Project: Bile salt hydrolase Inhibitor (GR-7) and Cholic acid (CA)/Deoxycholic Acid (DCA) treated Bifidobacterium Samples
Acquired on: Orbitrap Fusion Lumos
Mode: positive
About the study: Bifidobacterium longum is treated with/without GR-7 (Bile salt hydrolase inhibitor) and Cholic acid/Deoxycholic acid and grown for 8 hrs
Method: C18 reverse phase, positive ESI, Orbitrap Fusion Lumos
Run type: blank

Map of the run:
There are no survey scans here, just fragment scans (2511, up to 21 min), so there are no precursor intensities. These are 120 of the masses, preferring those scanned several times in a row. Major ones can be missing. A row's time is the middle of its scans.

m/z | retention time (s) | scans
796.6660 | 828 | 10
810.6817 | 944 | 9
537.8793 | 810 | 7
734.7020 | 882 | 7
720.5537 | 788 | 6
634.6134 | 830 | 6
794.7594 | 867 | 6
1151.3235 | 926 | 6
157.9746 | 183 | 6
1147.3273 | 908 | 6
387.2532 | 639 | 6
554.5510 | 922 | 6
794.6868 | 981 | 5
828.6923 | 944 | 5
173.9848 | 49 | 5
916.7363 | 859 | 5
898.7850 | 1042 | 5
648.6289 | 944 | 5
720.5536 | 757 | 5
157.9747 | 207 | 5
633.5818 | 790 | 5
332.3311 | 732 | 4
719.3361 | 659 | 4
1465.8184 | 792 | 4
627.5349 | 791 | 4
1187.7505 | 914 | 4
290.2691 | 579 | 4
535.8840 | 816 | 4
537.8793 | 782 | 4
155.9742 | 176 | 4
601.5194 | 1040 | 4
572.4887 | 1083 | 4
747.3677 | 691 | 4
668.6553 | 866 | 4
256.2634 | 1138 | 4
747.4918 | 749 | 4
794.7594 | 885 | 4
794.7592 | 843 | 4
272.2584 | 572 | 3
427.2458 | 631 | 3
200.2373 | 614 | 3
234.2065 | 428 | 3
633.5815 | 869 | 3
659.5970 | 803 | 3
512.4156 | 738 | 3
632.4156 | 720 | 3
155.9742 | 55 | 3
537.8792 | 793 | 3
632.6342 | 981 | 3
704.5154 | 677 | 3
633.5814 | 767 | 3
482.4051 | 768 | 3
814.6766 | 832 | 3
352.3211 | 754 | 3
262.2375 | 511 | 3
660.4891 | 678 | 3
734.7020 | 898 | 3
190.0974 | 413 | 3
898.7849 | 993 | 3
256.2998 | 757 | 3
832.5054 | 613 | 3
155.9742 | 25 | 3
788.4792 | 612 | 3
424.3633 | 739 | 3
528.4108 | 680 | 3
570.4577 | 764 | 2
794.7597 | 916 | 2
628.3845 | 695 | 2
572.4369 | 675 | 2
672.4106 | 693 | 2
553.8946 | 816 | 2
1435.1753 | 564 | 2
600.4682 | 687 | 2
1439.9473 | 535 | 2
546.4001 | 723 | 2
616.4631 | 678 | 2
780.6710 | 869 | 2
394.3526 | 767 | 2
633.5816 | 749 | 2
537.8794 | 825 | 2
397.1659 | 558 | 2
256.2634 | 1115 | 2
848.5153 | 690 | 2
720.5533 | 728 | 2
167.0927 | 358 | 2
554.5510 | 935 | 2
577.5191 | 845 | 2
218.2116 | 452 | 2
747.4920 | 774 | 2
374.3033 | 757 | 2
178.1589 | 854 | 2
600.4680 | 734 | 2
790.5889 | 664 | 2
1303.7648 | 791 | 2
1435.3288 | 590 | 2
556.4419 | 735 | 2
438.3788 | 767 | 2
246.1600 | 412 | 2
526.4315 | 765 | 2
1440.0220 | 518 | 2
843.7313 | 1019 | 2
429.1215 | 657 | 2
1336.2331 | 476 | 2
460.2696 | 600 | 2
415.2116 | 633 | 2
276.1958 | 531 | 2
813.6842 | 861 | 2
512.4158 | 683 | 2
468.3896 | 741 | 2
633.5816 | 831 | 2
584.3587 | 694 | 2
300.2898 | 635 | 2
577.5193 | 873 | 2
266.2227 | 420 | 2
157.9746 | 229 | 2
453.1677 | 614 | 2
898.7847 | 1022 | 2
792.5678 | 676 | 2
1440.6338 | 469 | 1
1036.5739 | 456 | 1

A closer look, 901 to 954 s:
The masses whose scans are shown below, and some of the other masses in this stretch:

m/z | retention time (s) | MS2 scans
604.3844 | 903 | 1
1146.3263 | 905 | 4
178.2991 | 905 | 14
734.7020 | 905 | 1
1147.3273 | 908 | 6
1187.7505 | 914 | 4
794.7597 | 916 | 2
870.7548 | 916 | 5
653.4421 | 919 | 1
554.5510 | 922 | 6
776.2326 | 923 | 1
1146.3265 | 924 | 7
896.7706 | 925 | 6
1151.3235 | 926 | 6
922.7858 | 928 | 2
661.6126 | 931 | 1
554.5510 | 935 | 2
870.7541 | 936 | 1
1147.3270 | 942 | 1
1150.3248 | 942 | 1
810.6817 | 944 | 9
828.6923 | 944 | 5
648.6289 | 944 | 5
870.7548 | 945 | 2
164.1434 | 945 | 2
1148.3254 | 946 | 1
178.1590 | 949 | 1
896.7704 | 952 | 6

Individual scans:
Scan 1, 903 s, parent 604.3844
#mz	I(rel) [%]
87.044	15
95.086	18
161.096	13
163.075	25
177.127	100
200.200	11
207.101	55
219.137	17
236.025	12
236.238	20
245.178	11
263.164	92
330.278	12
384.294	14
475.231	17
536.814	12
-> Ion formula C34H54NO8+; adduct and structure open. Confidence 0.98. Likely class: Benzene and substituted derivatives.
Annotated peaks: 87.044 C4H7O2+; 95.086 C7H11+; 161.096 C11H13O+; 163.075 C10H11O2+; 177.127 C12H17O+; 200.200 C12H26NO+; 207.101 C12H15O3+; 219.137 C14H19O2+; 236.238 C16H30N+; 263.164 C16H23O3+; 330.278 C22H36NO+; 475.231 C26H35O8+

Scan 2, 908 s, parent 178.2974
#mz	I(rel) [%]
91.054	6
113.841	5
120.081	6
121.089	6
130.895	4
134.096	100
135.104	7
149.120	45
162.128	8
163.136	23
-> No formula scored well. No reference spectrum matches.

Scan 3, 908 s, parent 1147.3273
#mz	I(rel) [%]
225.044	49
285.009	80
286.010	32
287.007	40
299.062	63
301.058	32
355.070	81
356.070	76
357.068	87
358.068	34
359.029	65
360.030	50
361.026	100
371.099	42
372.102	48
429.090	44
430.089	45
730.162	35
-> Likely siloxane background ion. Confidence 0.95.

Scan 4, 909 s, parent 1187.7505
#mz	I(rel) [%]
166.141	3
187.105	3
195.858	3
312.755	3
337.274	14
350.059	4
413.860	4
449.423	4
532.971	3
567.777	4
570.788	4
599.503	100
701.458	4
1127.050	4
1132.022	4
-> Ion C63H113O16P2+, likely [M+H]+ of C63H112O16P2; structure open. Some main peaks are unassigned, so the spectrum may be mixed.

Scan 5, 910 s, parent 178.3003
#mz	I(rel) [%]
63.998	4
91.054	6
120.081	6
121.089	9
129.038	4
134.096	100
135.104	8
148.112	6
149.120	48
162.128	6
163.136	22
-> No formula scored well. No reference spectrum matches.

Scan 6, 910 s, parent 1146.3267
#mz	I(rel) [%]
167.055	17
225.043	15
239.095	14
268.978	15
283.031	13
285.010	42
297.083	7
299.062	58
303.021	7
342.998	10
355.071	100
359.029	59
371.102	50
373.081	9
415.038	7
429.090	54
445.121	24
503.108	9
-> Likely siloxane background ion. Confidence 0.95.

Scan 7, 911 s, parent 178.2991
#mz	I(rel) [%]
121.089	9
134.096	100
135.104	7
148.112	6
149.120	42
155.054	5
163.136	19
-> No formula scored well. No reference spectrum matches.

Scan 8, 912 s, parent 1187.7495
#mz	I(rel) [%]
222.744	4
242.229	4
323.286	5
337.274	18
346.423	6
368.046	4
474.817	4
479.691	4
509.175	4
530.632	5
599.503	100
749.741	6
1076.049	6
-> Ion C63H113O16P2+, likely [M+H]+ of C63H112O16P2; structure open. Some main peaks are unassigned, so the spectrum may be mixed.

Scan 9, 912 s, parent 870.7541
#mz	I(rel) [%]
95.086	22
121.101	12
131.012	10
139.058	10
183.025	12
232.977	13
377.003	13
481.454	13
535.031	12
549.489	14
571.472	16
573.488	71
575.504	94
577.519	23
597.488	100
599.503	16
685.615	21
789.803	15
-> [M+NH4]+ of TG 52:5, C55H96O6 (rule-based lipid annotation).
Annotated peaks: 95.086 C7H11+; 121.101 C9H13+; 549.489 C35H65O4+; 571.472 C37H63O4+; 573.488 C37H65O4+; 575.504 C37H67O4+; 577.519 C37H69O4+; 597.488 C39H65O4+; 599.503 C39H67O4+

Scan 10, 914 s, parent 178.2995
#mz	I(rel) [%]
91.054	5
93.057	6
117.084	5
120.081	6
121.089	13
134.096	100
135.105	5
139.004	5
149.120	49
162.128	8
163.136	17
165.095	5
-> No formula scored well. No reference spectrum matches.

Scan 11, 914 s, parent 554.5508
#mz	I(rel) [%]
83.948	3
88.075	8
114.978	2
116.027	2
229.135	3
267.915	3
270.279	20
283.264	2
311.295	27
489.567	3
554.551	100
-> Ion formula C35H72NO3+; adduct and structure open. This scan alone may not settle the call. Confidence 0.96.
Annotated peaks: 270.279 C17H36NO+; 283.264 C18H35O2+; 311.295 C20H39O2+; 554.551 C35H72NO3+ precursor

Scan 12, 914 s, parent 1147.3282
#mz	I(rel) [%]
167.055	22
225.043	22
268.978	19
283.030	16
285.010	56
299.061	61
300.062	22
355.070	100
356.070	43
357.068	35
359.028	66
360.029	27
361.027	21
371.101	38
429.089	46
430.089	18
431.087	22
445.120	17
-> Likely siloxane background ion. Confidence 0.95.

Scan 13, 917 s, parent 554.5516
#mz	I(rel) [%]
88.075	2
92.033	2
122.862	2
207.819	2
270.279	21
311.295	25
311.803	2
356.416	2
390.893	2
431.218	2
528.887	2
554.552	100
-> Ion formula C35H72NO3+; adduct and structure open. Confidence 0.98.
Annotated peaks: 270.279 C17H36NO+; 311.295 C20H39O2+; 554.552 C35H72NO3+ precursor

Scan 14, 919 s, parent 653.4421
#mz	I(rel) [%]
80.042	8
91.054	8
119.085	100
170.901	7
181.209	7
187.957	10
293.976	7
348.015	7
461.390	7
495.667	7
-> By mass alone: 119.085 C9H11+, 91.054 C7H7+. No formula scored well. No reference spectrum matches.

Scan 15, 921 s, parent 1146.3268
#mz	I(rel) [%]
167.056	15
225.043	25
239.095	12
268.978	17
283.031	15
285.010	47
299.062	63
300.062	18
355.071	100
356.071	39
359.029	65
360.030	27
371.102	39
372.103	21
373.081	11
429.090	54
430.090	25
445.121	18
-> Likely siloxane background ion. Confidence 0.95.

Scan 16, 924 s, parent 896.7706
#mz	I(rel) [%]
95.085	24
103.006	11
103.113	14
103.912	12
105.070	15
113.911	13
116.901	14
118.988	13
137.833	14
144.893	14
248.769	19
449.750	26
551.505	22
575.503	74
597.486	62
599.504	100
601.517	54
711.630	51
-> Ion formula C57H102NO6+; adduct and structure open. Confidence 1.00. Likely class: Glycerolipids.
Annotated peaks: 95.085 C7H11+; 105.070 C8H9+; 551.505 C38H65NO+•; 575.503 C37H67O4+; 597.486 C39H65O4+; 599.504 C39H67O4+; 601.517 C39H69O4+

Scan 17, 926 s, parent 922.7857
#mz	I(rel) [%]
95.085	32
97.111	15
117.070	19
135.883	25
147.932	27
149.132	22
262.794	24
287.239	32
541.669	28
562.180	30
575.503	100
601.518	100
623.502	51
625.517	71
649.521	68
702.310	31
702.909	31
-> triacylglycerol; TG 56:7; C59H100O6; [M+NH4]+.
Annotated peaks: 95.085 C7H11+; 117.070 C9H9+; 149.132 C11H17+; 575.503 C37H67O4+; 601.518 C39H69O4+; 623.502 C41H67O4+; 625.517 C41H69O4+

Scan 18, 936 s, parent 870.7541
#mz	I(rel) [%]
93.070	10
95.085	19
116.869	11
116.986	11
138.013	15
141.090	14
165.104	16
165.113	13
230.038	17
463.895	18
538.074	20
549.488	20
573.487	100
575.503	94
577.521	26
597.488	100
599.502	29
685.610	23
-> Ion formula C55H100NO6+; adduct and structure open. Confidence 0.98. Likely class: Glycerolipids.
Annotated peaks: 93.070 C7H9+; 95.085 C7H11+; 549.488 C35H65O4+; 573.487 C37H65O4+; 575.503 C37H67O4+; 577.521 C40H67NO+•; 597.488 C39H65O4+; 599.502 C39H67O4+; 685.610 C45H81O4+

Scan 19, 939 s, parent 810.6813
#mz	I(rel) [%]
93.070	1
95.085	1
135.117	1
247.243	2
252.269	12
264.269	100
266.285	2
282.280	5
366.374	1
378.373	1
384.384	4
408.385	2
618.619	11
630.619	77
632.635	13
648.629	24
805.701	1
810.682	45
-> Level 3: HexCer 18:1;O2/24:1 | C48H91NO8 | [M+H]+.
Annotated peaks: 252.269 C17H34N+; 264.269 C18H34N+; 282.280 C18H36NO+; 618.619 C41H80NO2+; 630.619 C42H80NO2+; 632.635 C42H82NO2+; 648.629 C42H82NO3+; 810.682 C48H92NO8+ precursor

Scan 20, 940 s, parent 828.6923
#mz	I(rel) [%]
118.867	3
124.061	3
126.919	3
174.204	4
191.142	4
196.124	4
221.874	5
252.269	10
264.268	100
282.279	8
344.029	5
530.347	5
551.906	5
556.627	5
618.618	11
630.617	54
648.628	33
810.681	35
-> Ion C48H94NO9+, likely [M+H]+ of C48H93NO9; structure open. Confidence 0.95. Likely class: Sphingolipids.
Annotated peaks: 252.269 C17H34N+; 264.268 C18H34N+; 282.279 C18H36NO+; 618.618 C41H80NO2+; 630.617 C42H80NO2+; 648.628 C42H82NO3+; 810.681 C48H92NO8+ (H2O lost)

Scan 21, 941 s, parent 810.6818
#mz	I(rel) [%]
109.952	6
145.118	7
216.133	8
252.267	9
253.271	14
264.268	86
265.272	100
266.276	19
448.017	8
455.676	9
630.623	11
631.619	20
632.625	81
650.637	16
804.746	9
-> Appears at about the same time as scan 20, and together they fit one molecule, C48H93NO9, as [M+H]+ there and [M+H-H2O]+ here. Going by this scan only: [M+H]+ of HexCer 18:1;O2/24:1, C48H91NO8 (rule-based lipid annotation).
Annotated peaks: 252.267 C17H34N+; 264.268 C18H34N+; 632.625 C46H80+•; 650.637 C46H82O+•

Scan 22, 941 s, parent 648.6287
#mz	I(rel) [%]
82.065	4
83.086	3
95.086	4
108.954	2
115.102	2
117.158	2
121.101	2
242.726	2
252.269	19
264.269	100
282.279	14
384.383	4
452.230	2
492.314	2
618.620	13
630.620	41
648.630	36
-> Level 3: Cer 18:1;O2/24:1 | C42H81NO3 | [M+H]+.
Annotated peaks: 95.086 C7H11+; 252.269 C17H34N+; 264.269 C18H34N+; 282.279 C18H36NO+; 384.383 C24H50NO2+; 648.630 C42H82NO3+ precursor

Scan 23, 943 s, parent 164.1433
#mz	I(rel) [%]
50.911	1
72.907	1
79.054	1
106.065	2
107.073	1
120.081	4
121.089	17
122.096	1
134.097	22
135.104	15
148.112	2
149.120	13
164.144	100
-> Ion C11H18N+, likely [M+H]+ of C11H17N; structure open. Confidence 0.97. Likely class: Pyridines and derivatives.
Annotated peaks: 79.054 C6H7+ (C5H11N lost); 106.065 C7H8N+ (C4H10 lost); 120.081 C8H10N+ (C3H8 lost); 121.089 C8H11N+•; 122.096 C8H12N+ (C3H6 lost); 134.097 C9H12N+ (C2H6 lost); 135.104 C9H13N+•; 148.112 C10H14N+ (CH4 lost); 149.120 C10H15N+•; 164.144 C11H18N+ precursor

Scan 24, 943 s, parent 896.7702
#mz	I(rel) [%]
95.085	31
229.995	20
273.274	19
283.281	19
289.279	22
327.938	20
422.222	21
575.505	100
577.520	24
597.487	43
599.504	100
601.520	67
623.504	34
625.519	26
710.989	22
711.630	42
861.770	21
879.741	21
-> Ion formula C57H102NO6+; adduct and structure open. Confidence 1.00. Likely class: Glycerolipids.
Annotated peaks: 95.085 C7H11+; 575.505 C40H65NO+•; 577.520 C37H69O4+; 597.487 C39H65O4+; 599.504 C39H67O4+; 601.520 C39H69O4+; 623.504 C41H67O4+; 625.519 C41H69O4+; 711.630 C47H83O4+; 879.741 C57H99O6+ (NH3 lost)

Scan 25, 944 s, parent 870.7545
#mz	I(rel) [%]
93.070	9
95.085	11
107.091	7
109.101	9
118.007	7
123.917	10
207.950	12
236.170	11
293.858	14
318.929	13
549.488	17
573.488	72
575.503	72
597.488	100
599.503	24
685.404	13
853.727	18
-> Lipid: TG 52:5 (C55H96O6, [M+NH4]+).
Annotated peaks: 93.070 C7H9+; 95.085 C7H11+; 109.101 C8H13+; 549.488 C35H65O4+; 573.488 C37H65O4+; 575.503 C37H67O4+; 597.488 C39H65O4+; 599.503 C39H67O4+; 853.727 C55H97O6+ (NH3 lost)

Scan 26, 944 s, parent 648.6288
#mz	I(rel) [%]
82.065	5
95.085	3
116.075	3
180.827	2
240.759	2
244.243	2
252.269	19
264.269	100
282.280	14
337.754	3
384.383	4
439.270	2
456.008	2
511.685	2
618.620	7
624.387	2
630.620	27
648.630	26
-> [M+H]+ of Cer 18:1;O2/24:1, C42H81NO3 (rule-based lipid annotation).
Annotated peaks: 82.065 C5H8N+; 252.269 C17H34N+; 264.269 C18H34N+; 282.280 C18H36NO+; 648.630 C42H82NO3+ precursor

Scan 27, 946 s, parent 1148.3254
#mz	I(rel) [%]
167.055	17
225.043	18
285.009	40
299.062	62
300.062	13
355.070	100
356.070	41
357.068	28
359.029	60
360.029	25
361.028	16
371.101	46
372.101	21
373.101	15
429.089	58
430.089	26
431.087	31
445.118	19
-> Likely siloxane background ion. Confidence 0.95.

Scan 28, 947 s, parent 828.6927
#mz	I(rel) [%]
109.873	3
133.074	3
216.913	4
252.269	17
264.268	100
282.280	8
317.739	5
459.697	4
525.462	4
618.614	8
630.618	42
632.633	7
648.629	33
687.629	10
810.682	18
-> Ion C48H94NO9+, likely [M+H]+ of C48H93NO9; structure open. Confidence 0.96. Likely class: Sphingolipids.
Annotated peaks: 252.269 C17H34N+; 264.268 C18H34N+; 282.280 C18H36NO+; 630.618 C42H80NO2+; 632.633 C42H82NO2+; 648.629 C42H82NO3+; 687.629 C45H83O4+; 810.682 C48H92NO8+ (H2O lost)
Possible structures for C48H93NO9 [M+H]+ (probability): CCCCCCCCCCCCCC=CC(O)C(COC1OC(CO)C(O)C(O)C1O)NC(=O)OCCCCCCCCCCCCCCCCCCCCCCC 20%; not listed 80%

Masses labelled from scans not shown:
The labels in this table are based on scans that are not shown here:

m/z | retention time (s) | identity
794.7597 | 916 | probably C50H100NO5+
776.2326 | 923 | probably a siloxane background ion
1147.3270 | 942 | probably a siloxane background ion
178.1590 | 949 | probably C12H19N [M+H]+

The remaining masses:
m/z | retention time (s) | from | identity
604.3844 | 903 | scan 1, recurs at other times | C34H54NO8+ (perhaps background, or a peak's tail)
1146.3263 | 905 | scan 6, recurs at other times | probably a siloxane background ion (perhaps background, or a peak's tail)
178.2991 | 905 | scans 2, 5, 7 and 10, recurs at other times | unknown (perhaps background, or a peak's tail)
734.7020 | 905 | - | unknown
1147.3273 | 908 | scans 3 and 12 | probably a siloxane background ion
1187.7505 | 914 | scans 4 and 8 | probably C63H112O16P2 [M+H]+ (the spectrum may be mixed)
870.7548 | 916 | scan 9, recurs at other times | TG 52:5, C55H96O6 [M+NH4]+ (perhaps background, or a peak's tail)
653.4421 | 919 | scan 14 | unknown
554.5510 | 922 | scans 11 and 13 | probably C35H72NO3+
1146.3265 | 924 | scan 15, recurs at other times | probably a siloxane background ion (perhaps background, or a peak's tail)
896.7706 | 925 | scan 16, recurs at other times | C57H102NO6+ (perhaps background, or a peak's tail)
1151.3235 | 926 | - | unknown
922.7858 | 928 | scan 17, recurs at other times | TG 56:7, C59H100O6 [M+NH4]+ (perhaps background, or a peak's tail)
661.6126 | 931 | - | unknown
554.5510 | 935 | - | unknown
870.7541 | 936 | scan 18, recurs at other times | C55H100NO6+ (perhaps background, or a peak's tail)
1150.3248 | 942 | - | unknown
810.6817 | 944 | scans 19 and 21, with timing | HexCer 18:1;O2/24:1, C48H91NO8 [M+H]+, though it may just be [M+H-H2O]+ of the molecule that gives 828.6923 (C48H93NO9)
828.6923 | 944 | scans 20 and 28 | probably C48H93NO9 [M+H]+
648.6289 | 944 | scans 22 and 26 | Cer 18:1;O2/24:1, C42H81NO3 [M+H]+
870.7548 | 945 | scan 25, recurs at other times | TG 52:5, C55H96O6 [M+NH4]+ (perhaps background, or a peak's tail)
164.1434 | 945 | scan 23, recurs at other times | probably C11H17N [M+H]+ (perhaps background, or a peak's tail)
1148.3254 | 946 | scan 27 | probably a siloxane background ion
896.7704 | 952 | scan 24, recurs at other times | C57H102NO6+ (perhaps background, or a peak's tail)